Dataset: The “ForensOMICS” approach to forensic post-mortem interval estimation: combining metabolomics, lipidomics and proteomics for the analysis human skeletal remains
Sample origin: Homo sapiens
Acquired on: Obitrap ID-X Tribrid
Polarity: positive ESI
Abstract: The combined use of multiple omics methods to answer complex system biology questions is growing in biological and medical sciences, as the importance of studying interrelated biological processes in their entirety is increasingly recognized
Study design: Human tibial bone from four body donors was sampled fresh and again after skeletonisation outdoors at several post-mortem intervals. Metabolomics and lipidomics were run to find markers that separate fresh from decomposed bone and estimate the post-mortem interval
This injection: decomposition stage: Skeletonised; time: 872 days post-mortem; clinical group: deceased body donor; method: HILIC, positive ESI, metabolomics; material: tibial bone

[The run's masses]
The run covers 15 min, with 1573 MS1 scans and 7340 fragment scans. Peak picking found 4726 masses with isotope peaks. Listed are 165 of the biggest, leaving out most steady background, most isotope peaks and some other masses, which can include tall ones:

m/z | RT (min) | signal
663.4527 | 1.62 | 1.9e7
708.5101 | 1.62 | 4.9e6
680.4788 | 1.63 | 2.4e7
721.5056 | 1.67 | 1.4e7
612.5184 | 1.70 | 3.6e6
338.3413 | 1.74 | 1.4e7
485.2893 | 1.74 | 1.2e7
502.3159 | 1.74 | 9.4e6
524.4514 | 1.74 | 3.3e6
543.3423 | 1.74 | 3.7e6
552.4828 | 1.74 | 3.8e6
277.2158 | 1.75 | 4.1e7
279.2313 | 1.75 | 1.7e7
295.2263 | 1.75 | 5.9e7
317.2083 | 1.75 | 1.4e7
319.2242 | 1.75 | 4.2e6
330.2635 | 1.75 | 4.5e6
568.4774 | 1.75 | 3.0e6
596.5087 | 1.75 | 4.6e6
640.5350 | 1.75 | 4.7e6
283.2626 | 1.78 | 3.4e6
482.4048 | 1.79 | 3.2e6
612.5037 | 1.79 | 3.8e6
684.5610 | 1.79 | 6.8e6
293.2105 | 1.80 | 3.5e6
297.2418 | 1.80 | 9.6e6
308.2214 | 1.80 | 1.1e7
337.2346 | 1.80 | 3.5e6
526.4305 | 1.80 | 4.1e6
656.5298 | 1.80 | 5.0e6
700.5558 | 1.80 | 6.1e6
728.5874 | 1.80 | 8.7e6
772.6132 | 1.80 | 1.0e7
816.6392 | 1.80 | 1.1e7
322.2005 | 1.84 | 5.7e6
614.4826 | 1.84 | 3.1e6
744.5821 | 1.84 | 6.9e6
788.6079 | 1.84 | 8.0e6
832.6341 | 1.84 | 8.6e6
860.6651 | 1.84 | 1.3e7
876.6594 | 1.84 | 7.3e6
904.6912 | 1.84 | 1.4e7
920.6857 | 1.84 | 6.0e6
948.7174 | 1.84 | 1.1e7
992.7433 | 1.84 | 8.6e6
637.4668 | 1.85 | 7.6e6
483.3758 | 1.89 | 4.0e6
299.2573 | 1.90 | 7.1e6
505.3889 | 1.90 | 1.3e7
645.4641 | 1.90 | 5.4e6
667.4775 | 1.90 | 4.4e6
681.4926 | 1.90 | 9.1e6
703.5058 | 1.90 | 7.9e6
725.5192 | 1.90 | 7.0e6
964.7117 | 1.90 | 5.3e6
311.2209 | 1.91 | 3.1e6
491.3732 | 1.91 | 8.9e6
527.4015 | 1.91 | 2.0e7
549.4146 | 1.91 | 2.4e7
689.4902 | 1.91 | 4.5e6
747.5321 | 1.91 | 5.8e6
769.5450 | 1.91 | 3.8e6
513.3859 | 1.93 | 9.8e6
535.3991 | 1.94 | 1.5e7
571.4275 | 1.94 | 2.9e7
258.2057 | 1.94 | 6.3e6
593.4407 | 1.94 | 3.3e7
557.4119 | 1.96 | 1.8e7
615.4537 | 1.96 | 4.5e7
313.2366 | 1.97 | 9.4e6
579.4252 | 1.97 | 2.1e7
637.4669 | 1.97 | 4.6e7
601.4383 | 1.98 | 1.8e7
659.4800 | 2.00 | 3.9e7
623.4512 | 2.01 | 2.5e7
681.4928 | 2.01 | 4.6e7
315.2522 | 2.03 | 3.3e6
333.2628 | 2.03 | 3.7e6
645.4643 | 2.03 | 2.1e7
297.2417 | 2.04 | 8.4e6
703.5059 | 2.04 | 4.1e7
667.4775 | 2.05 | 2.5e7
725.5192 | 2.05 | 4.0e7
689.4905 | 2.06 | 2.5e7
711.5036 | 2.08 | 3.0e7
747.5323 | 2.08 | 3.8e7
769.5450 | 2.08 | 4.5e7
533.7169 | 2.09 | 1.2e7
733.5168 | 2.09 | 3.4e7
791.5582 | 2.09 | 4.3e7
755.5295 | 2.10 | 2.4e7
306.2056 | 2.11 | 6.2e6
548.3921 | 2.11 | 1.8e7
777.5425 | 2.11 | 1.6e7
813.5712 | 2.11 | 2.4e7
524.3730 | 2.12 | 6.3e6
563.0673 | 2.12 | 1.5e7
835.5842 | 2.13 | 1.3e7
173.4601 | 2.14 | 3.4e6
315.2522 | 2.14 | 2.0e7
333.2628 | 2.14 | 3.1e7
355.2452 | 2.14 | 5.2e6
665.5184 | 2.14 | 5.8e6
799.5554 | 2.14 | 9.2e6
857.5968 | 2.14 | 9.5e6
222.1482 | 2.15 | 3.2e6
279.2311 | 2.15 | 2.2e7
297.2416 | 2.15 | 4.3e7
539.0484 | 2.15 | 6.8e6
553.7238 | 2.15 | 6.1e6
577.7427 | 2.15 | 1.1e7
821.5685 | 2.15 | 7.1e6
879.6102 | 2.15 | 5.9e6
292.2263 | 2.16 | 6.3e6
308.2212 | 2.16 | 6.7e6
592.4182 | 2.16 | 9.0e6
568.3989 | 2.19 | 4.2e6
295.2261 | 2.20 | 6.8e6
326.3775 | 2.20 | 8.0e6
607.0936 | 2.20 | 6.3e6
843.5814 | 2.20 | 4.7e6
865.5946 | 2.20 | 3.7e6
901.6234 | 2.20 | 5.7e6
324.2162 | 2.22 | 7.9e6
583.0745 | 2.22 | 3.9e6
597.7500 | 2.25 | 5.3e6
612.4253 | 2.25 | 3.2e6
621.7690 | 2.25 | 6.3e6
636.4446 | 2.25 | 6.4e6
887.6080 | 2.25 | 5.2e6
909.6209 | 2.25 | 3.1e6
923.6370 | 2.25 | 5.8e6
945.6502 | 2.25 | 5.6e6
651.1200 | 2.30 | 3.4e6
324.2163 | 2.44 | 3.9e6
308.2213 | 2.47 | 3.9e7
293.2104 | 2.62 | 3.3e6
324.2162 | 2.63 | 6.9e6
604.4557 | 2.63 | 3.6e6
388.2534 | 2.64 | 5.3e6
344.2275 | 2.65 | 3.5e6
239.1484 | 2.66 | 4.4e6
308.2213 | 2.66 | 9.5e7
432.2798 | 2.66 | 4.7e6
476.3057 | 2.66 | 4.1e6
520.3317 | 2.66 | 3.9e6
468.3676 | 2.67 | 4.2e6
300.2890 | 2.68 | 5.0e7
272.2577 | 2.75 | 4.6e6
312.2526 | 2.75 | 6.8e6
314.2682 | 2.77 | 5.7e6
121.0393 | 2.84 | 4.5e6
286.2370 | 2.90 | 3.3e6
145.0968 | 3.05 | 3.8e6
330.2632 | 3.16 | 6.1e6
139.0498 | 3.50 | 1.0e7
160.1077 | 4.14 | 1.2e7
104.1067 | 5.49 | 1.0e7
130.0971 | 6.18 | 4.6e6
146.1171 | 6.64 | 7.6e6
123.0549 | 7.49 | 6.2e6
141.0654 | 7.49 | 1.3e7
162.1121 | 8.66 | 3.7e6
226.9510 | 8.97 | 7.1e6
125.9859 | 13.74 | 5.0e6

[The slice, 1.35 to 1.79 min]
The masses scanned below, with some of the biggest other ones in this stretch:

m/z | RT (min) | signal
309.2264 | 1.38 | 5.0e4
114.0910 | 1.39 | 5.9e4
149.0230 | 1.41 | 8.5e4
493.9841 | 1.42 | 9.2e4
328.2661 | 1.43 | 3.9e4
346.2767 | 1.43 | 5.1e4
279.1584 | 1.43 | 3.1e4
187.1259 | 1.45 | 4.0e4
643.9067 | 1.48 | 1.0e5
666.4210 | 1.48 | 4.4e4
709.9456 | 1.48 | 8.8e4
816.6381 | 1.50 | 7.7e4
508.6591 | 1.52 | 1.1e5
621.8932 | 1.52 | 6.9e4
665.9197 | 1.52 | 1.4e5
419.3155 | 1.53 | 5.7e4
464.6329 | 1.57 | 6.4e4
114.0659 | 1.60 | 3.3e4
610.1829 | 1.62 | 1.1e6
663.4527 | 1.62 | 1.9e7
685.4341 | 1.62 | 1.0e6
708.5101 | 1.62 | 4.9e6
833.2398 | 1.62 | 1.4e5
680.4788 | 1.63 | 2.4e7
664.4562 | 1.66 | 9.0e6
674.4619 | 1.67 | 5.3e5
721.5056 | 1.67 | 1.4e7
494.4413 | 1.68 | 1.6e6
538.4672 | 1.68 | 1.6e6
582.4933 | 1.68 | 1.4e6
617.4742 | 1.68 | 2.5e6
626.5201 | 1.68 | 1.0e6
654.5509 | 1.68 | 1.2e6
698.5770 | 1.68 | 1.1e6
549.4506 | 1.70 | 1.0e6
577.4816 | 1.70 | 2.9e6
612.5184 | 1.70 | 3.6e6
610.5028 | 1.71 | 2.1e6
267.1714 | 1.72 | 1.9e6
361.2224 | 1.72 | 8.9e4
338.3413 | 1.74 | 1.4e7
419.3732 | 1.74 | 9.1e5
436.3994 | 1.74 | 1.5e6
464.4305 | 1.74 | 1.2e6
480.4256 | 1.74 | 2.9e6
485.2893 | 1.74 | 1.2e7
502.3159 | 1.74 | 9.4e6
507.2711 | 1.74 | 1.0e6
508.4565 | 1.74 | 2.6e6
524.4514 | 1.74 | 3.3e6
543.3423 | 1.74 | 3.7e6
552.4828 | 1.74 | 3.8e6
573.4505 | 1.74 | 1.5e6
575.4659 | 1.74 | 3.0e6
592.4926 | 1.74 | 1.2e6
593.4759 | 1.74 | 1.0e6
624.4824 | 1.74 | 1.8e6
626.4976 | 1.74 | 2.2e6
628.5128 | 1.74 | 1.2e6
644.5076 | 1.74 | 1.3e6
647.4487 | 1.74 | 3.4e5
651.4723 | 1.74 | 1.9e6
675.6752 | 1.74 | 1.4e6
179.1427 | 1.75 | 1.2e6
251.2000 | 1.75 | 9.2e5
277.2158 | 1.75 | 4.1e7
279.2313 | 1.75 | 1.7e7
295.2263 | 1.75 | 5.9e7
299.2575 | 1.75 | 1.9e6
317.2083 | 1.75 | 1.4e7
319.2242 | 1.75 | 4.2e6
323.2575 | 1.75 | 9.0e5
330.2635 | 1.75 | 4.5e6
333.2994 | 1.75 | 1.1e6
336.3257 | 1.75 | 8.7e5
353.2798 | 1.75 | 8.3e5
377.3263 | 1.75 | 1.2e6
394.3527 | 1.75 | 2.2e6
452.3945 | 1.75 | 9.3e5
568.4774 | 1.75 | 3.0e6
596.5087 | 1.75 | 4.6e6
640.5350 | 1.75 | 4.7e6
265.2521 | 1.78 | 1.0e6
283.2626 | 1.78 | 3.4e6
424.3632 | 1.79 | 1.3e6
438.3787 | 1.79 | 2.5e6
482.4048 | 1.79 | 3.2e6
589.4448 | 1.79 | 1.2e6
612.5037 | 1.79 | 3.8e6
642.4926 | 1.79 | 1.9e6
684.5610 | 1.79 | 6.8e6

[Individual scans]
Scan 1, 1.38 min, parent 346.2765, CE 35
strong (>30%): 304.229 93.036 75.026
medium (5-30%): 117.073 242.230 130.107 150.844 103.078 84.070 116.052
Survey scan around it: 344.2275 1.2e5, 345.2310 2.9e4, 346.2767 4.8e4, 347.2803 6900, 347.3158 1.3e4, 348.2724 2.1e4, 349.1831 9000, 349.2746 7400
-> Losses from the precursor: C3H6 to 304.229. Tentative formulas, best first: C19H40NO2S+ 0.17. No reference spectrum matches.

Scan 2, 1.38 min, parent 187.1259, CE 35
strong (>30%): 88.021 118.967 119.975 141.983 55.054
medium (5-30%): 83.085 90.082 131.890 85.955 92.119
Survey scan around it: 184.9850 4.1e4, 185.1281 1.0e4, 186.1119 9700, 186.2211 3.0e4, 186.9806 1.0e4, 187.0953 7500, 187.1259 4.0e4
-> Ion formula C9H19N2S+; adduct and structure open. This scan alone may not settle the call. Much of the strong signal is not assigned to this ion.

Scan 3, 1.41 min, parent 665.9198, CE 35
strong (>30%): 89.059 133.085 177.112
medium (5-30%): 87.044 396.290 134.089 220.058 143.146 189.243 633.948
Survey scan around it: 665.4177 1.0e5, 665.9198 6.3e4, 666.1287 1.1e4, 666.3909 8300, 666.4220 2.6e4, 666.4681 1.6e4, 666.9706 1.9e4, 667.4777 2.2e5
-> No confident formula. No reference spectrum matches. The spectrum may be mixed.

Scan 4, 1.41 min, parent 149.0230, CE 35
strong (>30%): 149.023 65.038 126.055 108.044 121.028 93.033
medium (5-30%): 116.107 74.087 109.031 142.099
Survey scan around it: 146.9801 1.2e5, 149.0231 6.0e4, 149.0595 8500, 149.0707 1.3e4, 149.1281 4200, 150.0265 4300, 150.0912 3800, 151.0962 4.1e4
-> Ion formula C8H5O3+; adduct and structure open. Possibly formed in the source.

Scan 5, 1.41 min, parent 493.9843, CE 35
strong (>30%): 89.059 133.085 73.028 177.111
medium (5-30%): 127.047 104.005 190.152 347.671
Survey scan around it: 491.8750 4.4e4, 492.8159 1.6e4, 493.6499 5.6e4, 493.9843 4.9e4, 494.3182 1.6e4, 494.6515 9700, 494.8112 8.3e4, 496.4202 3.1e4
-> No confident formula. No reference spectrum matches. The spectrum may be mixed.

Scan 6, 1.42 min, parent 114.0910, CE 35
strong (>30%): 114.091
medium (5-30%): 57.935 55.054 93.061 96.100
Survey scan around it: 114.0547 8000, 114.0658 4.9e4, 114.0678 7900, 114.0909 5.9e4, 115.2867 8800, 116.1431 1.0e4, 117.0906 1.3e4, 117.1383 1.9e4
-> Ion formula C6H12NO+; adduct and structure open. The spectrum may be mixed.

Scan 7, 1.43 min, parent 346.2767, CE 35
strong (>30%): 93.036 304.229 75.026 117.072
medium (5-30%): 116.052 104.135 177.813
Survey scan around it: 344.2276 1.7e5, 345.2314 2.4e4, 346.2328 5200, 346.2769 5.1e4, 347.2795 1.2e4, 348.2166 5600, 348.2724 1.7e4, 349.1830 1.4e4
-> Losses from the precursor: C3H6 to 304.229. Tentative formulas, best first: C19H40NO2S+ 0.27. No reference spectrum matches.

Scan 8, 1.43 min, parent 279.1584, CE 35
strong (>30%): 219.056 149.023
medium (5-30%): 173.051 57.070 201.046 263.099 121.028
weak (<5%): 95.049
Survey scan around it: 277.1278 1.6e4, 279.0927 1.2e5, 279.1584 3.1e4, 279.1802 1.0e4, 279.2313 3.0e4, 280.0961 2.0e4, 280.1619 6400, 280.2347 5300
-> Ion formula C16H23O4+; adduct and structure open. The spectrum may be mixed.

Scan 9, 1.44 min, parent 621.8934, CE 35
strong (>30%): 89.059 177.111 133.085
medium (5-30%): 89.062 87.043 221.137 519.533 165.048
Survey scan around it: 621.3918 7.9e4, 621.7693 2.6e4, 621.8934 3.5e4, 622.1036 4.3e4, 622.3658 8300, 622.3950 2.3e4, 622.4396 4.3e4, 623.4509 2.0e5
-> No confident formula. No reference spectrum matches. The spectrum may be mixed.

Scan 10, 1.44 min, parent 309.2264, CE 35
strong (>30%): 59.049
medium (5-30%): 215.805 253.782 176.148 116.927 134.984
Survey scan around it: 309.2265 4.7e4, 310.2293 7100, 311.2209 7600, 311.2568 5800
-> Tentatively PPG (5), CC(O)COC(C)COC(C)COC(C)COC(C)CO or a related isomer (C15H32O6, [M+H]+). Much of the strong signal is not assigned to this ion.

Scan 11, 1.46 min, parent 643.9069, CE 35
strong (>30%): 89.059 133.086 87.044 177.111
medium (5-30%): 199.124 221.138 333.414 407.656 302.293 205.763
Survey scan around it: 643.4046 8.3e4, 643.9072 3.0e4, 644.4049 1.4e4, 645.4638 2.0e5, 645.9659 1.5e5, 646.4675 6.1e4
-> No confident formula. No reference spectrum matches. The spectrum may be mixed.

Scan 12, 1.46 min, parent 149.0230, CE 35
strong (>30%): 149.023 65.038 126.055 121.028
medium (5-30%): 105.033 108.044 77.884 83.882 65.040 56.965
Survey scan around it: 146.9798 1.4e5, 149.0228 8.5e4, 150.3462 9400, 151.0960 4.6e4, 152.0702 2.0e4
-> Ion formula C8H5O3+; adduct and structure open. This scan alone may not settle the call.

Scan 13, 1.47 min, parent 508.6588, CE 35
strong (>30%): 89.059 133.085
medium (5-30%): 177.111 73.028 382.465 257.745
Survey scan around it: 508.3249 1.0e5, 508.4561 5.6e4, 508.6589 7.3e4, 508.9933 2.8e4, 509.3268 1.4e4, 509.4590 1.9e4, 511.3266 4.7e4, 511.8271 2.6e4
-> No confident formula. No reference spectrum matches. The spectrum may be mixed.

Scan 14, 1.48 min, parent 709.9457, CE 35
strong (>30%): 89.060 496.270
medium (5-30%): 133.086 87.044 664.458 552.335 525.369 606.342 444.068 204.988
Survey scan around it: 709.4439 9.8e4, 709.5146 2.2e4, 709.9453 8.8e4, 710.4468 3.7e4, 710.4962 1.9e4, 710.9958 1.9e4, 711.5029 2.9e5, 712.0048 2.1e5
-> No confident formula. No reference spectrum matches. The spectrum may be mixed.

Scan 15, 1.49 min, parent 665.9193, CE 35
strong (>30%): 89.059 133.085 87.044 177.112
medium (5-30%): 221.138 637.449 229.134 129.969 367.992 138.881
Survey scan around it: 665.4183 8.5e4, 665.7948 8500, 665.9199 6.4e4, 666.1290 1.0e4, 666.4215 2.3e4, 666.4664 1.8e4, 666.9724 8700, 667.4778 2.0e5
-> No confident formula. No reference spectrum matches. The spectrum may be mixed.

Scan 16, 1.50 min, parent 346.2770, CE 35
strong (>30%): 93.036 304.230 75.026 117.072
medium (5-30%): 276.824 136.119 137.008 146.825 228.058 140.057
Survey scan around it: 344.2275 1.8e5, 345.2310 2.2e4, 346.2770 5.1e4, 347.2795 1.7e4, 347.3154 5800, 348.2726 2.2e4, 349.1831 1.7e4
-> Losses from the precursor: C3H6 to 304.230. Tentative formulas, best first: C19H40NO2S+ 0.09. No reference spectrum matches.

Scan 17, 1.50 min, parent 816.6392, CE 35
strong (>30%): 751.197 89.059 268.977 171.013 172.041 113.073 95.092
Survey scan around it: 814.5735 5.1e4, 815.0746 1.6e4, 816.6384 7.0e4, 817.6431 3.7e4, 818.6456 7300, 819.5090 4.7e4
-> Tentative composition C42H90NO13+. This scan alone may not settle the call.

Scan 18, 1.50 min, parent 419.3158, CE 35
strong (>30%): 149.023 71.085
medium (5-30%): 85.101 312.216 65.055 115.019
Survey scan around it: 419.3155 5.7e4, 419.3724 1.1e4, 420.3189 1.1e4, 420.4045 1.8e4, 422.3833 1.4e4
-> Likely formula C26H42O4 ([M+H]+, ion C26H43O4+). (p = 0.95). Class: Benzene and substituted derivatives.
Annotated peaks: 71.085 C5H11+; 85.101 C6H13+; 149.023 C8H5O3+

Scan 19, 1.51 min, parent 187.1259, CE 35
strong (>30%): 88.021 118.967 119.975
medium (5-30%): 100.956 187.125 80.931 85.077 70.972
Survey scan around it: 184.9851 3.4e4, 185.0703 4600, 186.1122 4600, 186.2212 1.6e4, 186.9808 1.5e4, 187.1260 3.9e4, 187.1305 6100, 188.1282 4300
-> Ion formula C9H19N2S+; adduct and structure open. This scan alone may not settle the call. Much of the strong signal is not assigned to this ion.

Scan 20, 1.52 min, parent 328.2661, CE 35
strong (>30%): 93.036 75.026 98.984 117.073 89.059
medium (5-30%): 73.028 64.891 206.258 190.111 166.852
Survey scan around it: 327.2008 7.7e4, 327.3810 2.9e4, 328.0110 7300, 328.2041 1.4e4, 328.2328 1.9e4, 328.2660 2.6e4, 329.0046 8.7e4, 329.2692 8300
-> No confident formula. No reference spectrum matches. The spectrum may be mixed.

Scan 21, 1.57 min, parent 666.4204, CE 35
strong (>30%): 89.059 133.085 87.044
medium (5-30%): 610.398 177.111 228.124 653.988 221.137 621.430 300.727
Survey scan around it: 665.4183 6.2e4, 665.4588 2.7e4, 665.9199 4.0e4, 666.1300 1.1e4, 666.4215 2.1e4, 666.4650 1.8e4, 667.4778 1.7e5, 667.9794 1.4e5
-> No confident formula. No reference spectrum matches. The spectrum may be mixed.

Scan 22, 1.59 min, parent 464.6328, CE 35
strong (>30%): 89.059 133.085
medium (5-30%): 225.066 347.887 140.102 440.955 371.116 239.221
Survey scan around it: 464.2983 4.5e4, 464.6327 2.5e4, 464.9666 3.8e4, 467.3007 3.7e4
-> No confident formula. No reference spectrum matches. The spectrum may be mixed.

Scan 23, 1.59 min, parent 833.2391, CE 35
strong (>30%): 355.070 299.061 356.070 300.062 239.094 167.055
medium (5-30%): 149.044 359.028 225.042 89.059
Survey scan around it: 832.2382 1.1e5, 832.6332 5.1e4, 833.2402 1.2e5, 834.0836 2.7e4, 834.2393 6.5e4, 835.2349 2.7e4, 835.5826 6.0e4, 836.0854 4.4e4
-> No confident formula. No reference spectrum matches.

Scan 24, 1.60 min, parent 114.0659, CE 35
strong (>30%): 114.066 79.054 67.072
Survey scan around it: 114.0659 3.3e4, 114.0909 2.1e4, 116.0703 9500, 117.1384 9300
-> Tentative composition C4H8N3O+. This scan alone may not settle the call.

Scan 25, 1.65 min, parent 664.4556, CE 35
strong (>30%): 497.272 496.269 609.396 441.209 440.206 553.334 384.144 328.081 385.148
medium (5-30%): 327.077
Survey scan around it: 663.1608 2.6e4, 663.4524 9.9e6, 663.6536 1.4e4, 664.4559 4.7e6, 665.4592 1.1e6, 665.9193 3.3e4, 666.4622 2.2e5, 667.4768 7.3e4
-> Tentative composition C42H64O4P+. The selected precursor is its M+1 isotope peak.

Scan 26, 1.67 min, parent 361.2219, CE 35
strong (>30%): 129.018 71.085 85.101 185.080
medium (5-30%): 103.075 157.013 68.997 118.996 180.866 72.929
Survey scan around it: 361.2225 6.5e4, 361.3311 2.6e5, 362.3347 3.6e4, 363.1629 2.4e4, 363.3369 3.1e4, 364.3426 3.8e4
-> Tentatively Tributyl citrate, CCCCOC(=O)CC(O)(CC(=O)OCCCC)C(=O)OCCCC (C18H32O7, [M+H]+). (p = 0.55) Class: Carboxylic acids and derivatives. The spectrum may be mixed.
Annotated peaks: 68.997 C3HO2+; 71.085 C5H11+; 85.101 C6H13+; 103.075 C5H11O2+; 118.996 C3H3O5+; 129.018 C5H5O4+; 157.013 C6H5O5+; 185.080 C9H13O4+ (loss of C9H20O3)
Structure candidates for C18H32O7 [M+H]+, most likely first: Tributyl citrate, CCCCOC(=O)CC(O)(CC(=O)OCCCC)C(=O)OCCCC: 0.55; CCCCCCCCOC(=O)CC(O)(CC(=O)OCCCC)C(=O)O: 0.17; 2-(2-dodecoxy-2-oxoethyl)-2-hydroxybutanedioic acid, CCCCCCCCCCCCOC(=O)CC(O)(CC(=O)O)C(=O)O: 0.07; tris(2-methylpropyl) 2-hydroxypropane-1,2,3-tricarboxylate, CC(C)COC(=O)CC(O)(CC(=O)OCC(C)C)C(=O)OCC(C)C: 0.06; none of these: 0.15

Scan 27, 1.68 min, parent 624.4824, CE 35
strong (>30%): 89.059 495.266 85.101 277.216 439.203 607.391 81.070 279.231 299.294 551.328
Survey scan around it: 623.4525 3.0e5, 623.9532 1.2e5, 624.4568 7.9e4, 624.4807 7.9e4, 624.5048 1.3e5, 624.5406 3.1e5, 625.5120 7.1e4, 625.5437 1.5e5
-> Likely formula C36H62O7 ([M+NH4]+, ion C36H66NO7+). This scan alone may not settle the call. (p = 0.87) The spectrum may be mixed.
Annotated peaks: 81.070 C6H9+; 85.101 C6H13+; 277.216 C18H29O2+; 279.231 C18H31O2+; 299.294 C19H39O2+

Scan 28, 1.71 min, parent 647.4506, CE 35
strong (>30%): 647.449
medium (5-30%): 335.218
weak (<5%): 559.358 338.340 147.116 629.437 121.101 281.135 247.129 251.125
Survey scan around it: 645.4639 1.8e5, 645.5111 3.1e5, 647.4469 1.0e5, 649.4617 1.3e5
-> Tentative composition C36H64NaO8+. Another ion of the same compound would help confirm this. (p = 0.73).
Annotated peaks: 121.101 C9H13+; 147.116 C11H15+; 247.129 C13H20NaO3+; 251.125 C12H20NaO4+; 281.135 C13H22NaO5+; 335.218 C18H32NaO4+; 559.358 C31H52NaO7+ (loss of C5H12O); 629.437 C36H62NaO7+ (loss of H2O); 647.449 precursor

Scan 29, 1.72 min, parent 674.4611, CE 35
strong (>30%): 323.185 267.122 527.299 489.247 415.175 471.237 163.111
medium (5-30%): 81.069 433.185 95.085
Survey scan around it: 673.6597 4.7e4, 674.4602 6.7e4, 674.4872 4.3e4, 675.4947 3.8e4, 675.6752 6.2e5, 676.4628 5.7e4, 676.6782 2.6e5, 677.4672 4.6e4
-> Tentatively CC(C)(C)c1cc(CCC(=O)OCC(CO)(CO)COC(=O)CCc2cc(C(C)(C)C)c(O)c(C(C)(C)C)c2)cc(C(C)(C)C)c1O (C39H60O8, [M+NH4]+). (p = 0.54). Class: Benzene and substituted derivatives.
Annotated peaks: 81.069 C6H9+; 95.085 C7H11+; 163.111 C11H15O+; 267.122 C14H19O5+; 323.185 C18H27O5+; 433.185 C23H29O8+; 489.247 C27H37O8+ (loss of C12H27N)
Structure candidates for C39H60O8 [M+NH4]+, most likely first: CC(C)(C)c1cc(CCC(=O)OCC(CO)(CO)COC(=O)CCc2cc(C(C)(C)C)c(O)c(C(C)(C)C)c2)cc(C(C)(C)C)c1O: 0.54; none of these: 0.46

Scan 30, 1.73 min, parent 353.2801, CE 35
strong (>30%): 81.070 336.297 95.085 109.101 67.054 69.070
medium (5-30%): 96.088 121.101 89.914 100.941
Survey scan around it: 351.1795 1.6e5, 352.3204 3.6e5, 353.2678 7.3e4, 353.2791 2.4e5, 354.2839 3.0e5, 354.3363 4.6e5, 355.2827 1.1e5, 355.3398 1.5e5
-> No confident formula. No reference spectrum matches.

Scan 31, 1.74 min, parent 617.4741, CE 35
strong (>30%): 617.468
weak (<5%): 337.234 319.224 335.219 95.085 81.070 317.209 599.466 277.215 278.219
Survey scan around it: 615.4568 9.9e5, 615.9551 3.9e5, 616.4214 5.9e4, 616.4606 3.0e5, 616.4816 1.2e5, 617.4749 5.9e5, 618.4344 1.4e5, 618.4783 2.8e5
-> No confident formula. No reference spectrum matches.

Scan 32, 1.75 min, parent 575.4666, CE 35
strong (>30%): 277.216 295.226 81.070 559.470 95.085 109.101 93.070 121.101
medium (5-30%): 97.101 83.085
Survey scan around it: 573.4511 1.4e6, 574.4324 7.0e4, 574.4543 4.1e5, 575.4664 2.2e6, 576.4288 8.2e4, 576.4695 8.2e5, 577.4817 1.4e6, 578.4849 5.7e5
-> Tentative composition C36H63O5+. (p = 0.78).
Annotated peaks: 81.070 C6H9+; 83.085 C6H11+; 93.070 C7H9+; 95.085 C7H11+; 97.101 C7H13+; 109.101 C8H13+; 121.101 C9H13+; 277.216 C18H29O2+; 295.226 C18H31O3+

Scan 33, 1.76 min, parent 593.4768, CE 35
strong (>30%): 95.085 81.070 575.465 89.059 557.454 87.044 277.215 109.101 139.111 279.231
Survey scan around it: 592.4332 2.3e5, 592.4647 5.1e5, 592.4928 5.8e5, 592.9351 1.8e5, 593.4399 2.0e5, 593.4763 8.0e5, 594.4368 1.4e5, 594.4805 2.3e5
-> Tentative composition C36H65O6+. (p = 0.78).
Annotated peaks: 81.070 C6H9+; 87.044 C4H7O2+; 95.085 C7H11+; 109.101 C8H13+; 139.111 C9H15O+; 277.215 C18H29O2+; 279.231 C18H31O2+; 557.454 C36H61O4+ (loss of 2 H2O); 575.465 C36H63O5+ (loss of H2O)

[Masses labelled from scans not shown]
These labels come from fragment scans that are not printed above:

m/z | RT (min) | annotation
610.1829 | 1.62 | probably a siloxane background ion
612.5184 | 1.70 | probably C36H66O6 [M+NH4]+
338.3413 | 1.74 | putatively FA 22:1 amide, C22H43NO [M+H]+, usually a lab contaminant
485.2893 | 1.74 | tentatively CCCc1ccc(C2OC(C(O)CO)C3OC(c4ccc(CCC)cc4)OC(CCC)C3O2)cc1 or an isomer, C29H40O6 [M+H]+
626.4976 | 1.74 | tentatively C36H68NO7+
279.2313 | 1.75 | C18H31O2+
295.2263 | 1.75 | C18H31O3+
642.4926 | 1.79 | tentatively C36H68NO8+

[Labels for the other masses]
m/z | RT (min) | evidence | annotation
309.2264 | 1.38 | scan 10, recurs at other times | tentatively PPG (5) or an isomer, C15H32O6 [M+H]+ (the spectrum may be mixed), usually a lab contaminant (perhaps background, or a peak's tail)
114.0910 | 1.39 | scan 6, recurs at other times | probably C6H12NO+ (the spectrum may be mixed) (perhaps background, or a peak's tail)
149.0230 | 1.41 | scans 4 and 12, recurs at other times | probably C8H5O3+ (perhaps background, or a peak's tail)
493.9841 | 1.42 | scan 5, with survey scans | probably an isotope peak of 493.6496
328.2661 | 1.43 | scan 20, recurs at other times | unassigned (perhaps background, or a peak's tail)
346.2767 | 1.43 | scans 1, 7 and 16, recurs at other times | unassigned (perhaps background, or a peak's tail)
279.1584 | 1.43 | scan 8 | probably C16H23O4+ (the spectrum may be mixed)
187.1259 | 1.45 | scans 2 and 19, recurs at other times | probably C9H19N2S+ (the spectrum may be mixed) (perhaps background, or a peak's tail)
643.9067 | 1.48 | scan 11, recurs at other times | unassigned (perhaps background, or a peak's tail)
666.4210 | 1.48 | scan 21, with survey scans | probably an isotope peak of 665.9197
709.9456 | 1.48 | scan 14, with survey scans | probably an isotope peak of 709.4439
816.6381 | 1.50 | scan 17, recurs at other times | tentatively C42H90NO13+ (perhaps background, or a peak's tail)
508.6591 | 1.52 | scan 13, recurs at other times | unassigned (perhaps background, or a peak's tail)
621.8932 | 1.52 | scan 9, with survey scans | probably an isotope peak of 621.3917
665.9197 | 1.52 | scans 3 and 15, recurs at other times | unassigned (perhaps background, or a peak's tail)
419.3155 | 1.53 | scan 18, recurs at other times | probably C26H42O4 [M+H]+ (perhaps background, or a peak's tail)
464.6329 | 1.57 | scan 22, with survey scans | probably an isotope peak of 464.2987
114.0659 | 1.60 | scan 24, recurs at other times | tentatively C4H8N3O+ (perhaps background, or a peak's tail)
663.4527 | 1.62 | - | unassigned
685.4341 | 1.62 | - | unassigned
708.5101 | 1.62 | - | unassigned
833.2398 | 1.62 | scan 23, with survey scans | probably an isotope peak of 832.2386
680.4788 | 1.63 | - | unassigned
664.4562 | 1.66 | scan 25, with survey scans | probably an isotope peak of 663.4527
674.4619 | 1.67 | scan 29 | tentatively CC(C)(C)c1cc(CCC(=O)OCC(CO)(CO)COC(=O)CCc2cc(C(C)(C)C)c(O)c(C(C)(C)C)c2)cc(C(C)(C)C)c1O, C39H60O8 [M+NH4]+, usually a lab contaminant
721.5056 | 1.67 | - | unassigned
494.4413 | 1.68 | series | likely an ethoxylated polymer, one of a series with steps of C2H4O
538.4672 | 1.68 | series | likely an ethoxylated polymer, one of a series with steps of C2H4O
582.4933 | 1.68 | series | likely an ethoxylated polymer, one of a series with steps of C2H4O
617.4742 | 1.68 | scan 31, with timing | probably [M+Na]+ of the molecule that gives 612.5184 (C36H66O6)
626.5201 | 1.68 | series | likely an ethoxylated polymer, one of a series with steps of C2H4O
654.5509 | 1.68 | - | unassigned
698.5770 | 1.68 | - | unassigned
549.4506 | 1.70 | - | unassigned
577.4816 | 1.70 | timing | probably [M+H-H2O]+ of the molecule that gives 612.5184 (C36H66O6)
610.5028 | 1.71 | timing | probably [M+NH4]+ of the molecule that gives 593.4759 (tentatively C36H64O6)
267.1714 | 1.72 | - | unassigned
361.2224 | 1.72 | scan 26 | tentatively Tributyl citrate, C18H32O7 [M+H]+ (the spectrum may be mixed), usually a lab contaminant
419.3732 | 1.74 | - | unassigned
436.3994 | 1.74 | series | likely an ethoxylated polymer, one of a series with steps of C2H4O
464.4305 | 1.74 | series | likely an ethoxylated polymer, one of a series with steps of C2H4O
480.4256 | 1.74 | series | likely an ethoxylated polymer, one of a series with steps of C2H4O
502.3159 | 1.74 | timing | probably [M+NH4]+ of the molecule that gives 485.2893 (C29H40O6)
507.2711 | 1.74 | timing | probably [M+Na]+ of the molecule that gives 485.2893 (C29H40O6)
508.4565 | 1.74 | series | likely an ethoxylated polymer, one of a series with steps of C2H4O
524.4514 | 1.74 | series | likely an ethoxylated polymer, one of a series with steps of C2H4O
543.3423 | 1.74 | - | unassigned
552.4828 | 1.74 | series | likely an ethoxylated polymer, one of a series with steps of C2H4O
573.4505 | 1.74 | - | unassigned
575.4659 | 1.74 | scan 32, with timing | probably [M+H-H2O]+ of the molecule that gives 593.4759 (tentatively C36H64O6)
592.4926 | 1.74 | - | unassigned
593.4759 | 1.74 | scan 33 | tentatively C36H65O6+, which with 610.5028 and 575.4659 fits [M+H]+ of C36H64O6
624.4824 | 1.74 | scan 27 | probably C36H62O7 [M+NH4]+ (the spectrum may be mixed)
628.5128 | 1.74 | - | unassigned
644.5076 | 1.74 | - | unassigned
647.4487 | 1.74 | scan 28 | tentatively C36H64NaO8+
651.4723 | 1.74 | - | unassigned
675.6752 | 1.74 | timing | probably [2M+H]+ of the molecule that gives 338.3413 (putatively FA 22:1 amide), usually a lab contaminant
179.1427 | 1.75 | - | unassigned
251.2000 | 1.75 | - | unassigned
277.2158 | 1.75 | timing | probably [M+H-H2O]+ of the molecule that gives 295.2263 (C18H30O3)
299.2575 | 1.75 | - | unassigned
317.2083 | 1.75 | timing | probably [M+Na]+ of the molecule that gives 295.2263 (C18H30O3)
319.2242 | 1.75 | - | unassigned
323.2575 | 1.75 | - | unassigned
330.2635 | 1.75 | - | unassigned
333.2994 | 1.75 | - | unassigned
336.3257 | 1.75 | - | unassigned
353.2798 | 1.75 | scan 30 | unassigned
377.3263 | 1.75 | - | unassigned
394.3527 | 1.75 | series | likely an ethoxylated polymer, one of a series with steps of C2H4O
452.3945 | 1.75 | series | likely an ethoxylated polymer, one of a series with steps of C2H4O
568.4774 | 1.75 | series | likely an ethoxylated polymer, one of a series with steps of C2H4O
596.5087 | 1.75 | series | likely an ethoxylated polymer, one of a series with steps of C2H4O
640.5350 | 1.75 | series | likely an ethoxylated polymer, one of a series with steps of C2H4O
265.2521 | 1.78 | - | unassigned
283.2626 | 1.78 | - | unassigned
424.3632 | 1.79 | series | likely an ethoxylated polymer, one of a series with steps of C2H4O
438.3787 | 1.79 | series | likely an ethoxylated polymer, one of a series with steps of C2H4O
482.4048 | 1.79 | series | likely an ethoxylated polymer, one of a series with steps of C2H4O
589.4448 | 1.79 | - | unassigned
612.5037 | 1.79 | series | likely an ethoxylated polymer, one of a series with steps of C2H4O
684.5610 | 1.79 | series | likely an ethoxylated polymer, one of a series with steps of C2H4O

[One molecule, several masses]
- At 1.70 min, 3 masses probably come from one molecule, C36H66O6: 612.5184 [M+NH4]+, 617.4742 [M+Na]+ and 577.4816 [M+H-H2O]+.
- At 1.74 min, 2 masses probably come from one molecule, putatively FA 22:1 amide (C22H43NO), usually a lab contaminant: 338.3413 [M+H]+ and 675.6752 [2M+H]+.
- At 1.74 min, 3 masses probably come from one molecule, tentatively CCCc1ccc(C2OC(C(O)CO)C3OC(c4ccc(CCC)cc4)OC(CCC)C3O2)cc1 or an isomer (C29H40O6): 485.2893 [M+H]+, 507.2711 [M+Na]+ and 502.3159 [M+NH4]+.
- At 1.74 min, 3 masses probably come from one molecule, C36H64O6: 593.4759 [M+H]+, 610.5028 [M+NH4]+ and 575.4659 [M+H-H2O]+.
- At 1.75 min, 3 masses probably come from one molecule, C18H30O3: 295.2263 [M+H]+, 317.2083 [M+Na]+ and 277.2158 [M+H-H2O]+.